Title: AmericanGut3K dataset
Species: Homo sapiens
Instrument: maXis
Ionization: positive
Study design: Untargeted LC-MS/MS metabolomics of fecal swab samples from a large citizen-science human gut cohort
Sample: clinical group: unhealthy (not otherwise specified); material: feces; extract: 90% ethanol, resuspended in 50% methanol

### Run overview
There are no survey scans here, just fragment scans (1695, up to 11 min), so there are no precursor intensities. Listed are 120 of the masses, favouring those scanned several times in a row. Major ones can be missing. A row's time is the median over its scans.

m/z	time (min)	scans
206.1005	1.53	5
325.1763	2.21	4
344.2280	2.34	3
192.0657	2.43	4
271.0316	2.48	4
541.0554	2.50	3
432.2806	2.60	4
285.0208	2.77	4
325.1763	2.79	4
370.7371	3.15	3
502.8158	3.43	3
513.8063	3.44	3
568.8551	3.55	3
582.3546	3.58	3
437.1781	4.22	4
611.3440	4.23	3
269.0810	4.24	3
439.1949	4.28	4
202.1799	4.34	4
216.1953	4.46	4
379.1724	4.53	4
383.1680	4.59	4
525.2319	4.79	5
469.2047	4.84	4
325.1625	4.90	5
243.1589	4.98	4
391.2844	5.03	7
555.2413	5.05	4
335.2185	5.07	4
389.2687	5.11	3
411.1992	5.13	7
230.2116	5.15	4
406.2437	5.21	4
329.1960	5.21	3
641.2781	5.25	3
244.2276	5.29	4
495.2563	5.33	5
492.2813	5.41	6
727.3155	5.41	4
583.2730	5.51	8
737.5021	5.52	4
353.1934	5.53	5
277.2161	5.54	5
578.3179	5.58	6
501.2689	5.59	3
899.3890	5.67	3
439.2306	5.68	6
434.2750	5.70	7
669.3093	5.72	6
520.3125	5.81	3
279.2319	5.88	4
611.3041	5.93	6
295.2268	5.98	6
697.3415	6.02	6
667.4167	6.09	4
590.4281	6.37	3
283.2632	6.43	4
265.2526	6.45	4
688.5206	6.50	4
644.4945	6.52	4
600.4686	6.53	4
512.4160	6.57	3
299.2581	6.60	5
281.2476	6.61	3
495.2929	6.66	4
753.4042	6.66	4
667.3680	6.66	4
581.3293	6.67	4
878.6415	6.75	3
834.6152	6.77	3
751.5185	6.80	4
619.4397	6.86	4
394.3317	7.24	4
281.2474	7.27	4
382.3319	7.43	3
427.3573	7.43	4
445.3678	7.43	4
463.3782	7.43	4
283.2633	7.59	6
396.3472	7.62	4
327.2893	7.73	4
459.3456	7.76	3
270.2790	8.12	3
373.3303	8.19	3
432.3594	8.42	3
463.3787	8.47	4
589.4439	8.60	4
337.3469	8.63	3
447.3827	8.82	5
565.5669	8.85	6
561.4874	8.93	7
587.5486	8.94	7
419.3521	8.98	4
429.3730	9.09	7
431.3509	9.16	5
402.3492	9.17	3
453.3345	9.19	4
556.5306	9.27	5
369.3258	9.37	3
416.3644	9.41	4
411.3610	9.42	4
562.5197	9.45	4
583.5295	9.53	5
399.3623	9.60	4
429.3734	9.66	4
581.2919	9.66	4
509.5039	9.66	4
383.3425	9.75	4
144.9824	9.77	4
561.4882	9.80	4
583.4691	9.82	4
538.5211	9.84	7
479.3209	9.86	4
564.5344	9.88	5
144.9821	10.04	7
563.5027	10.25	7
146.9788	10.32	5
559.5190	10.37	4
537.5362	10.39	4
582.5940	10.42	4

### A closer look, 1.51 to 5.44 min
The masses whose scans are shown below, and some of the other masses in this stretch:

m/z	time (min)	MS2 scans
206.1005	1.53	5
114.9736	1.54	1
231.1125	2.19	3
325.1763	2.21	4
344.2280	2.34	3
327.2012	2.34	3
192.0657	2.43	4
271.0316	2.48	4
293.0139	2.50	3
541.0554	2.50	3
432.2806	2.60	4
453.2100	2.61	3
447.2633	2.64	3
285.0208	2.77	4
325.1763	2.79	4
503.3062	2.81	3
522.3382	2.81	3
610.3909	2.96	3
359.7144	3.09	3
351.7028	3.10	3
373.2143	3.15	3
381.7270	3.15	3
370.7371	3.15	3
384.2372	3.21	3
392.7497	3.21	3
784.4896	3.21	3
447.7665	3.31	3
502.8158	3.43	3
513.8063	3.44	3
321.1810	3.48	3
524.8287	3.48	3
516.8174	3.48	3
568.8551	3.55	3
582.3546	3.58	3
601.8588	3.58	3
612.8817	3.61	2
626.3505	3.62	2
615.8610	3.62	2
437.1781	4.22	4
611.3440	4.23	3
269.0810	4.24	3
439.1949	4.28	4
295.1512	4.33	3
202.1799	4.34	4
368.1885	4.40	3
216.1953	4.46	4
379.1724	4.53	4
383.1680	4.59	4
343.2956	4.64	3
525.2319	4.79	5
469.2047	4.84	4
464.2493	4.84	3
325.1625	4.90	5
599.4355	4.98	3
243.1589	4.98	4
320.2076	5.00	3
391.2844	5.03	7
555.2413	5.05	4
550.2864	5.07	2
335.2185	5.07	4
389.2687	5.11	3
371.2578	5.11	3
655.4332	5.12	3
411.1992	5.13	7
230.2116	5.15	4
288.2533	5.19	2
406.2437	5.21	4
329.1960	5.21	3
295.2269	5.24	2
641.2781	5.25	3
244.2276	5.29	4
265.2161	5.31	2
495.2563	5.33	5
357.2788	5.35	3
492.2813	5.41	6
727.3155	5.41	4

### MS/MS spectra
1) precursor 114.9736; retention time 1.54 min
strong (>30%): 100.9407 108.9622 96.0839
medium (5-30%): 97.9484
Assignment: Reads as inorganic or metal-containing ion.

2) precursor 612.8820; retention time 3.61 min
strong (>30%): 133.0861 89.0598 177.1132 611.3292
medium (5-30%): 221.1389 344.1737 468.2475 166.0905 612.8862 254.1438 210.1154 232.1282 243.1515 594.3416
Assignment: By mass alone: 133.0861 C6H13O3+, 89.0598 C4H9O2+.

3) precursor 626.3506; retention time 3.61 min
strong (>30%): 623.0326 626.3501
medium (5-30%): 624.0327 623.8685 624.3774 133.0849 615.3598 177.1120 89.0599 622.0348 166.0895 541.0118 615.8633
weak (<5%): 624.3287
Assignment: Tentative composition C30H53NNaO11+. This ion alone may not settle the call. Much of the strong signal is not assigned to this ion.

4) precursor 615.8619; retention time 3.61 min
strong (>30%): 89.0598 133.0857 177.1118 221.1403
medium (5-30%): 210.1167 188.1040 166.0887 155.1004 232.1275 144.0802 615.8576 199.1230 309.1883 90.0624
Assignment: By mass alone: 133.0857 C6H13O3+, 89.0598 C4H9O2+.

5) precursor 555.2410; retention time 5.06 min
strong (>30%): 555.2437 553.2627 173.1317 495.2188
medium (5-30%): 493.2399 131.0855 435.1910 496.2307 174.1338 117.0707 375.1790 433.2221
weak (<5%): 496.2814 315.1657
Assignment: Tentative composition C25H40NaO12+.
Peak assignments:
  117.0707: C9H9+
  131.0855: C10H11+
  173.1317: C13H17+
  315.1657: C12H27O9+
  375.1790: C19H28NaO6+
  433.2221: C24H33O7+
  493.2399: C24H38NaO9+
  495.2188: C23H36NaO10+
  496.2307: C25H36O10+•
  555.2437: C25H40NaO12+ (precursor)

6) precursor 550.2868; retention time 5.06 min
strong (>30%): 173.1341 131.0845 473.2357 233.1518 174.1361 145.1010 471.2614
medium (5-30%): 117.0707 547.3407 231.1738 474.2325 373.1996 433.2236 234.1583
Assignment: Tentative composition C25H44NO12+. A better scan would help confirm this.

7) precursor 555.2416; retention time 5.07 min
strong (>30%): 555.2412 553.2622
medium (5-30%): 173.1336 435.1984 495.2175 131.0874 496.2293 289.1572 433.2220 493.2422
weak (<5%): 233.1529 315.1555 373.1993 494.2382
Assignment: Tentative composition C25H40NaO12+. This ion alone may not settle the call.

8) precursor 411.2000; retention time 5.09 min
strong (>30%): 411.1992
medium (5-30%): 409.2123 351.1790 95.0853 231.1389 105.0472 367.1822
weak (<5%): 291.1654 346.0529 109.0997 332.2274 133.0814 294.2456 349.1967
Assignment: Tentative composition C19H32NaO8+. A better scan would help confirm this.

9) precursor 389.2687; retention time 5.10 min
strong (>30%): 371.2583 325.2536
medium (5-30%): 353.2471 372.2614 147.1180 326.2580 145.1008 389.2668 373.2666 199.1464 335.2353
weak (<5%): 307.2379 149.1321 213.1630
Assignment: Tentatively 3,12-Diketocholanic acid, CC(CCC(=O)O)C1CCC2C3CCC4CC(=O)CCC4(C)C3CC(=O)C12C or a related isomer (C24H36O4, [M+H]+).
Possible structures for C24H36O4 [M+H]+ (probability):
  3,12-Diketocholanic acid, CC(CCC(=O)O)C1CCC2C3CCC4CC(=O)CCC4(C)C3CC(=O)C12C (32%)
  7,12-Dioxo-5beta-cholan-24-oic acid, CC(CCC(=O)O)C1CCC2C3C(=O)CC4CCCCC4(C)C3CC(=O)C12C (5%)
  not listed (63%)
Peak assignments:
  145.1008: C11H13+
  149.1321: C11H17+
  213.1630: C16H21+
  325.2536: C23H33O+
  353.2471: C24H33O2+
  371.2583: C24H35O3+
  389.2668: C24H37O4+ (precursor)

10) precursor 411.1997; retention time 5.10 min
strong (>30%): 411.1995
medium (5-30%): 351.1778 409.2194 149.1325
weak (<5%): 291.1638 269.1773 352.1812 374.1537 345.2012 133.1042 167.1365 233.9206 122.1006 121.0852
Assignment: Tentative composition C19H32NaO8+. A better scan would help confirm this.

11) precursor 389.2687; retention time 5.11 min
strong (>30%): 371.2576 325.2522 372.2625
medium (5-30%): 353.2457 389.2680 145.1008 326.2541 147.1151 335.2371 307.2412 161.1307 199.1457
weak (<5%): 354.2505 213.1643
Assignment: Tentatively 3,12-Diketocholanic acid, CC(CCC(=O)O)C1CCC2C3CCC4CC(=O)CCC4(C)C3CC(=O)C12C or a related isomer (C24H36O4, [M+H]+).
Possible structures for C24H36O4 [M+H]+ (probability):
  3,12-Diketocholanic acid, CC(CCC(=O)O)C1CCC2C3CCC4CC(=O)CCC4(C)C3CC(=O)C12C (32%)
  7,12-Dioxo-5beta-cholan-24-oic acid, CC(CCC(=O)O)C1CCC2C3C(=O)CC4CCCCC4(C)C3CC(=O)C12C (5%)
  not listed (63%)
Peak assignments:
  145.1008: C11H13+
  213.1643: C16H21+
  307.2412: C23H31+
  325.2522: C23H33O+
  335.2371: C24H31O+
  371.2576: C24H35O3+
  389.2680: C24H37O4+ (precursor)

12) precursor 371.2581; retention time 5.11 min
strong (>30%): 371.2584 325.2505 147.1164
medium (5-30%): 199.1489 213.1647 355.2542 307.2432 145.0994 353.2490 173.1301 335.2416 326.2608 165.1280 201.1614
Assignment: Comes out with scan 9, and the two masses fit one molecule, C24H36O4, as [M+H]+ there and [M+H-H2O]+ here. The ion is then C24H35O3+.

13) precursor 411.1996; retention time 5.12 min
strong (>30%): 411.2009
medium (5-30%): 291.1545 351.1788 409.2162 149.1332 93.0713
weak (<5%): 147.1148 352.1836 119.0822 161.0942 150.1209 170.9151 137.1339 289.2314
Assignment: Tentative composition C19H32NaO8+. A better scan would help confirm this.

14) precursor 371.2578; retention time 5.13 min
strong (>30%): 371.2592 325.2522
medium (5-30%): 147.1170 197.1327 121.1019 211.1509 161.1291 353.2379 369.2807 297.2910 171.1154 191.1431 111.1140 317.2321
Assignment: Comes out with scan 9, and together they fit one molecule, C24H36O4, as [M+H]+ there and [M+H-H2O]+ here. That would make the ion C24H35O3+.

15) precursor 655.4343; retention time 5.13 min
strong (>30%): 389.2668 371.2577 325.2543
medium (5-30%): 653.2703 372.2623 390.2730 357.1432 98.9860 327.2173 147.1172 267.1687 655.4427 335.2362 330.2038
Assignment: By mass alone: 147.1172 C11H15+.

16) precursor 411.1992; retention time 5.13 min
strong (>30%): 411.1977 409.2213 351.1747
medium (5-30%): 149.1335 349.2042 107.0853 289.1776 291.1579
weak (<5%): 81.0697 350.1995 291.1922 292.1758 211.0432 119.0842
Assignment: Ion formula C19H32NaO8+; adduct and structure open. A better scan would help confirm this.

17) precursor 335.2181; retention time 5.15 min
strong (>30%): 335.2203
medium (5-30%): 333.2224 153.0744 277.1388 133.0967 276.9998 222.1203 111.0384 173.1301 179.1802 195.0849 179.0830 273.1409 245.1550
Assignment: Tentative composition C18H32NaO4+. A better scan would help confirm this.

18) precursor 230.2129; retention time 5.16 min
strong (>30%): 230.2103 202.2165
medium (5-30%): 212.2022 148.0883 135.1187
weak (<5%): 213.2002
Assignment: Tentative composition C13H28NO2+.
Peak assignments:
  202.2165: C12H28NO+
  230.2103: C13H28NO2+ (precursor)

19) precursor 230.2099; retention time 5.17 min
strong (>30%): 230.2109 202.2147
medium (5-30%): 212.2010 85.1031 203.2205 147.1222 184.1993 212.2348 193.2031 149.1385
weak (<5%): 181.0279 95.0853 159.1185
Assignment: Mass differences fit CO to 202.2147.

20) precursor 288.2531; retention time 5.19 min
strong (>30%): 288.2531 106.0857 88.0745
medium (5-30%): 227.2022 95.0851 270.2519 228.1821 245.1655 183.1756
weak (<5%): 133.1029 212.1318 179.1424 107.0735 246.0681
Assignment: Tentatively CCCCCCCCCCCCCNC(CO)C(=O)O or a related isomer (C16H33NO3, [M+H]+). A better scan would help confirm this.
Possible structures for C16H33NO3 [M+H]+ (probability):
  CCCCCCCCCCCCCNC(CO)C(=O)O (9%)
  2-(dodecylamino)-4-hydroxybutanoic acid, CCCCCCCCCCCCNC(CCO)C(=O)O (6%)
  not listed (85%)
Peak assignments:
  95.0851: C7H11+
  106.0857: C4H12NO2+
  288.2531: C16H34NO3+ (precursor)

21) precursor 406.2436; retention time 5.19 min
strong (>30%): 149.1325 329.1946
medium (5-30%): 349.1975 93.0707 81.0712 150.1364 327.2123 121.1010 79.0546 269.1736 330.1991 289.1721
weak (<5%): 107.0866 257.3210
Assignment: Tentative composition C19H36NO8+. A better scan would help confirm this.
Peak assignments:
  79.0546: C6H7+
  93.0707: C7H9+
  121.1010: C9H13+
  149.1325: C11H17+

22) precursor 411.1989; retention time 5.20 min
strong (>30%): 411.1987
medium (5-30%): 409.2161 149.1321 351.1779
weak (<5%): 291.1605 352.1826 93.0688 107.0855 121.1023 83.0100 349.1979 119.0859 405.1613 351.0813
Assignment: Ion C19H32NaO8+, likely [M+Na]+ of C19H32O8; structure open.

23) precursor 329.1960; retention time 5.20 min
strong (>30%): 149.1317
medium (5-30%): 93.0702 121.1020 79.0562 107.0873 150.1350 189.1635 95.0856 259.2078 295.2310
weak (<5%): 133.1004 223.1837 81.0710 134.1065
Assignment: Ion C17H29O6+, likely [M+H]+ of C17H28O6; structure open. A better scan would help confirm this.
Peak assignments:
  93.0702: C7H9+
  95.0856: C7H11+
  121.1020: C9H13+
  133.1004: C10H13+
  149.1317: C11H17+
  189.1635: C14H21+

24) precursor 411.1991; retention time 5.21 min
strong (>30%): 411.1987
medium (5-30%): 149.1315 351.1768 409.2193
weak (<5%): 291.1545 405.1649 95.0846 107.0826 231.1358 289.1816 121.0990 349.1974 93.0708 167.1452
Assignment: Tentative composition C19H32NaO8+. A better scan would help confirm this.

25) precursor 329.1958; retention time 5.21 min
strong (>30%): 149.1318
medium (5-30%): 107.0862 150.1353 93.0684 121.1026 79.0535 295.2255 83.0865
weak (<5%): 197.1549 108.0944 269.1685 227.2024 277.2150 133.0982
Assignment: Ion C17H29O6+, likely [M+H]+ of C17H28O6; structure open. A better scan would help confirm this.
Peak assignments:
  79.0535: C6H7+
  83.0865: C6H11+
  107.0862: C8H11+
  149.1318: C11H17+

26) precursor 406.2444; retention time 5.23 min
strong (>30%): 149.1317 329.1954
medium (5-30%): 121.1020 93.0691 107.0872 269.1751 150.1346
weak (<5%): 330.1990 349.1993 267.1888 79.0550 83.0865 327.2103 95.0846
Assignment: Comes out with scan 22, and the two masses fit one molecule, C19H32O8, as [M+Na]+ there and [M+NH4]+ here. That would make the ion C19H36NO8+.
Peak assignments:
  93.0691: C7H9+
  121.1020: C9H13+
  149.1317: C11H17+
  269.1751: C15H25O4+
  329.1954: C17H29O6+

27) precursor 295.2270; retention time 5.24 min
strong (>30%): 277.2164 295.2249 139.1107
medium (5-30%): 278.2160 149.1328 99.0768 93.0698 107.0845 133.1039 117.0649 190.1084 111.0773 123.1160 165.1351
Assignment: Mass differences fit H2O to 277.2164. By mass alone: 149.1328 C11H17+, 93.0698 C7H9+.

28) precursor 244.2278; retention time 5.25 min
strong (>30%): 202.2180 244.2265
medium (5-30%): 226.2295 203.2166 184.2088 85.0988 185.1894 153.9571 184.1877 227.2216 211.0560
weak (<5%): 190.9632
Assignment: Ion formula C14H30NO2+; adduct and structure open. A better scan would help confirm this.

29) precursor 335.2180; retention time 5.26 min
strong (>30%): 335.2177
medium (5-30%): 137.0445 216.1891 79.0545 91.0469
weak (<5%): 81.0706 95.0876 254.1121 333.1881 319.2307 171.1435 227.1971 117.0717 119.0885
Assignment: Tentative composition C18H32NaO4+. A better scan would help confirm this.

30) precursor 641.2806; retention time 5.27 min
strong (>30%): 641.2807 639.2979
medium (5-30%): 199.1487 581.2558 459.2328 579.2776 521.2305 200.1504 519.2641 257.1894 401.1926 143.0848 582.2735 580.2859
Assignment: Not annotated.

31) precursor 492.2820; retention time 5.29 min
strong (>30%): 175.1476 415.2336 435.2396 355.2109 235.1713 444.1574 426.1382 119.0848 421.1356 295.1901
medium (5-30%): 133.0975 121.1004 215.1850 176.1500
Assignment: Tentative composition C23H42NO10+. A better scan would help confirm this.

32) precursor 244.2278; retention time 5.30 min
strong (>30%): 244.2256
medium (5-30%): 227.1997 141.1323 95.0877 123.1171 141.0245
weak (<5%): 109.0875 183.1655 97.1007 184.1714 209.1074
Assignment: By mass alone: 97.1007 C7H13+.

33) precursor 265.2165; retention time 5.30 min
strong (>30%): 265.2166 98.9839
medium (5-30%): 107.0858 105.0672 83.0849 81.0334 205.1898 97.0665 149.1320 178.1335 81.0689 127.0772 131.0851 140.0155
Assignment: Ion C17H29O2+, likely [M+H]+ of C17H28O2; structure open.

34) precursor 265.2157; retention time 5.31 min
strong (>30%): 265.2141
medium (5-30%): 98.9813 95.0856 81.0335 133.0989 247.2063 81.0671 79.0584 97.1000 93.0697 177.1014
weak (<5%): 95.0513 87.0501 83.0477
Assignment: Mass differences fit H2O to 247.2063. By mass alone: 95.0856 C7H11+, 93.0697 C7H9+, 81.0335 C5H5O+.

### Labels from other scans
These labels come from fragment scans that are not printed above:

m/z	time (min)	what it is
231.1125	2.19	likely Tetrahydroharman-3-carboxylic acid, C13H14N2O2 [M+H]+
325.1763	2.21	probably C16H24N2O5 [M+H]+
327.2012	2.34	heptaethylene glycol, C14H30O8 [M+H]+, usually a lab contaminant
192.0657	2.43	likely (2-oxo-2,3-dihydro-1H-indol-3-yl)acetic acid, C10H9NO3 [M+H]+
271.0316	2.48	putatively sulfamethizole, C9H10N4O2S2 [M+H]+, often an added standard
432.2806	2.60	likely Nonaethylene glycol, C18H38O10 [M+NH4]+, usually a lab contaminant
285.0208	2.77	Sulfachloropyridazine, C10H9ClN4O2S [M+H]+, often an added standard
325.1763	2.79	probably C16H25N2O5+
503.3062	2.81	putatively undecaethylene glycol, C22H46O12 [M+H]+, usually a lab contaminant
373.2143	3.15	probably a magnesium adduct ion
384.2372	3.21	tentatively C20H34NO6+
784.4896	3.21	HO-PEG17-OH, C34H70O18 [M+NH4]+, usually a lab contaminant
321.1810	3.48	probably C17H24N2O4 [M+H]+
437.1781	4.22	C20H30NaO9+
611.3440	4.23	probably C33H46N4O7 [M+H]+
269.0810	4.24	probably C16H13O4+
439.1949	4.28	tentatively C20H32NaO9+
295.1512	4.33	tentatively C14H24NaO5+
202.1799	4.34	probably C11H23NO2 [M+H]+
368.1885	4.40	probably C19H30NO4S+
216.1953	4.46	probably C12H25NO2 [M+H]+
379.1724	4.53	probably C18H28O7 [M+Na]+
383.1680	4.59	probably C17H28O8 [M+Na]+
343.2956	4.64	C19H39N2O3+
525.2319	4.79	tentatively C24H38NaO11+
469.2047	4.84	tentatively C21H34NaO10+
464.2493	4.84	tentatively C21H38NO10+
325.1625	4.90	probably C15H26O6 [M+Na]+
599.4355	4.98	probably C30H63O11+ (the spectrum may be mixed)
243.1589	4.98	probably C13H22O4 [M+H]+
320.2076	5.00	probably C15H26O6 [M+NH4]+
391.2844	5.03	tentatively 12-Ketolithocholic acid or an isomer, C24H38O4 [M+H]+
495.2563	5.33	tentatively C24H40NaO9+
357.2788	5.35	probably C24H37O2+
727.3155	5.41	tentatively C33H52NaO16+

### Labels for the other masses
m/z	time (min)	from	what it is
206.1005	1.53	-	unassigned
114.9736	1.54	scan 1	probably an inorganic or metal-containing ion
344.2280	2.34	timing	probably [M+NH4]+ of the molecule that gives 327.2012 (heptaethylene glycol), usually a lab contaminant
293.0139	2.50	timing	probably [M+Na]+ of the molecule that gives 271.0316 (putatively sulfamethizole), often an added standard
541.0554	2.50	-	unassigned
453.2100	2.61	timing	probably [M+K]+ of the molecule that gives 432.2806 (likely Nonaethylene glycol), usually a lab contaminant
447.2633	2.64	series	likely a PEG-type polymer or detergent, one of a series with steps of C2H4O
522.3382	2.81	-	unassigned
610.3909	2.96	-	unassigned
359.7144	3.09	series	likely a PEG-type polymer or detergent, one of a series with steps of C2H4O
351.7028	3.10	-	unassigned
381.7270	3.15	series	likely a PEG-type polymer or detergent, one of a series with steps of C2H4O
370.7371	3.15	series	likely a PEG-type polymer or detergent, one of a series with steps of C2H4O
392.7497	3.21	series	likely a PEG-type polymer or detergent, one of a series with steps of C2H4O
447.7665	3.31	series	likely a PEG-type polymer or detergent, one of a series with steps of C2H4O
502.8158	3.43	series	likely a PEG-type polymer or detergent, one of a series with steps of C2H4O
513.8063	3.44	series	likely a PEG-type polymer or detergent, one of a series with steps of C2H4O
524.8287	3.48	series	likely a PEG-type polymer or detergent, one of a series with steps of C2H4O
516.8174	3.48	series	likely a PEG-type polymer or detergent, one of a series with steps of C2H4O
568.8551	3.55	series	likely a PEG-type polymer or detergent, one of a series with steps of C2H4O
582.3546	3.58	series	likely a PEG-type polymer or detergent, one of a series with steps of C2H4O
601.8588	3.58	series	likely a PEG-type polymer or detergent, one of a series with steps of C2H4O
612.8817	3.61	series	likely a PEG-type polymer or detergent, one of a series with steps of C2H4O
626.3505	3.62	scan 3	tentatively C30H53NNaO11+ (the spectrum may be mixed)
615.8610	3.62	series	likely a PEG-type polymer or detergent, one of a series with steps of C2H4O
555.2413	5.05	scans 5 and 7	tentatively C25H40NaO12+
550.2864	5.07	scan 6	tentatively C25H44NO12+
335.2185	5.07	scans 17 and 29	tentatively C18H32NaO4+
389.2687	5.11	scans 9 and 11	tentatively 3,12-Diketocholanic acid or an isomer, C24H36O4 [M+H]+
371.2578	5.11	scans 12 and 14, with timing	probably [M+H-H2O]+ of the molecule that gives 389.2687 (tentatively 3,12-Diketocholanic acid or an isomer)
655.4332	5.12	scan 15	unassigned
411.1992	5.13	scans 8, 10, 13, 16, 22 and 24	probably C19H32O8 [M+Na]+
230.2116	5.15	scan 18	tentatively C13H28NO2+
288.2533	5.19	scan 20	tentatively CCCCCCCCCCCCCNC(CO)C(=O)O or an isomer, C16H33NO3 [M+H]+
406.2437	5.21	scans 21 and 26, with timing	probably [M+NH4]+ of the molecule that gives 411.1992 (C19H32O8)
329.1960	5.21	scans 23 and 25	probably C17H28O6 [M+H]+
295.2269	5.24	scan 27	unassigned
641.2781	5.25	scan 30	unassigned
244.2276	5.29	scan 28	probably C14H30NO2+
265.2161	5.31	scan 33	probably C17H28O2 [M+H]+
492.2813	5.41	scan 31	tentatively C23H42NO10+

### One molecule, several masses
- At 2.34 min, 2 masses probably come from one molecule, heptaethylene glycol (C14H30O8), usually a lab contaminant: 327.2012 [M+H]+ and 344.2280 [M+NH4]+.
- At 2.48 min, 2 masses probably come from one molecule, putatively sulfamethizole (C9H10N4O2S2), often an added standard: 271.0316 [M+H]+ and 293.0139 [M+Na]+.
- At 2.60 min, 2 masses probably come from one molecule, likely Nonaethylene glycol (C18H38O10), usually a lab contaminant: 432.2806 [M+NH4]+ and 453.2100 [M+K]+.
- At 5.11 min, 2 masses probably come from one molecule, tentatively 3,12-Diketocholanic acid or an isomer (C24H36O4): 389.2687 [M+H]+ and 371.2578 [M+H-H2O]+.
- At 5.13 min, 2 masses probably come from one molecule, C19H32O8: 411.1992 [M+Na]+ and 406.2437 [M+NH4]+.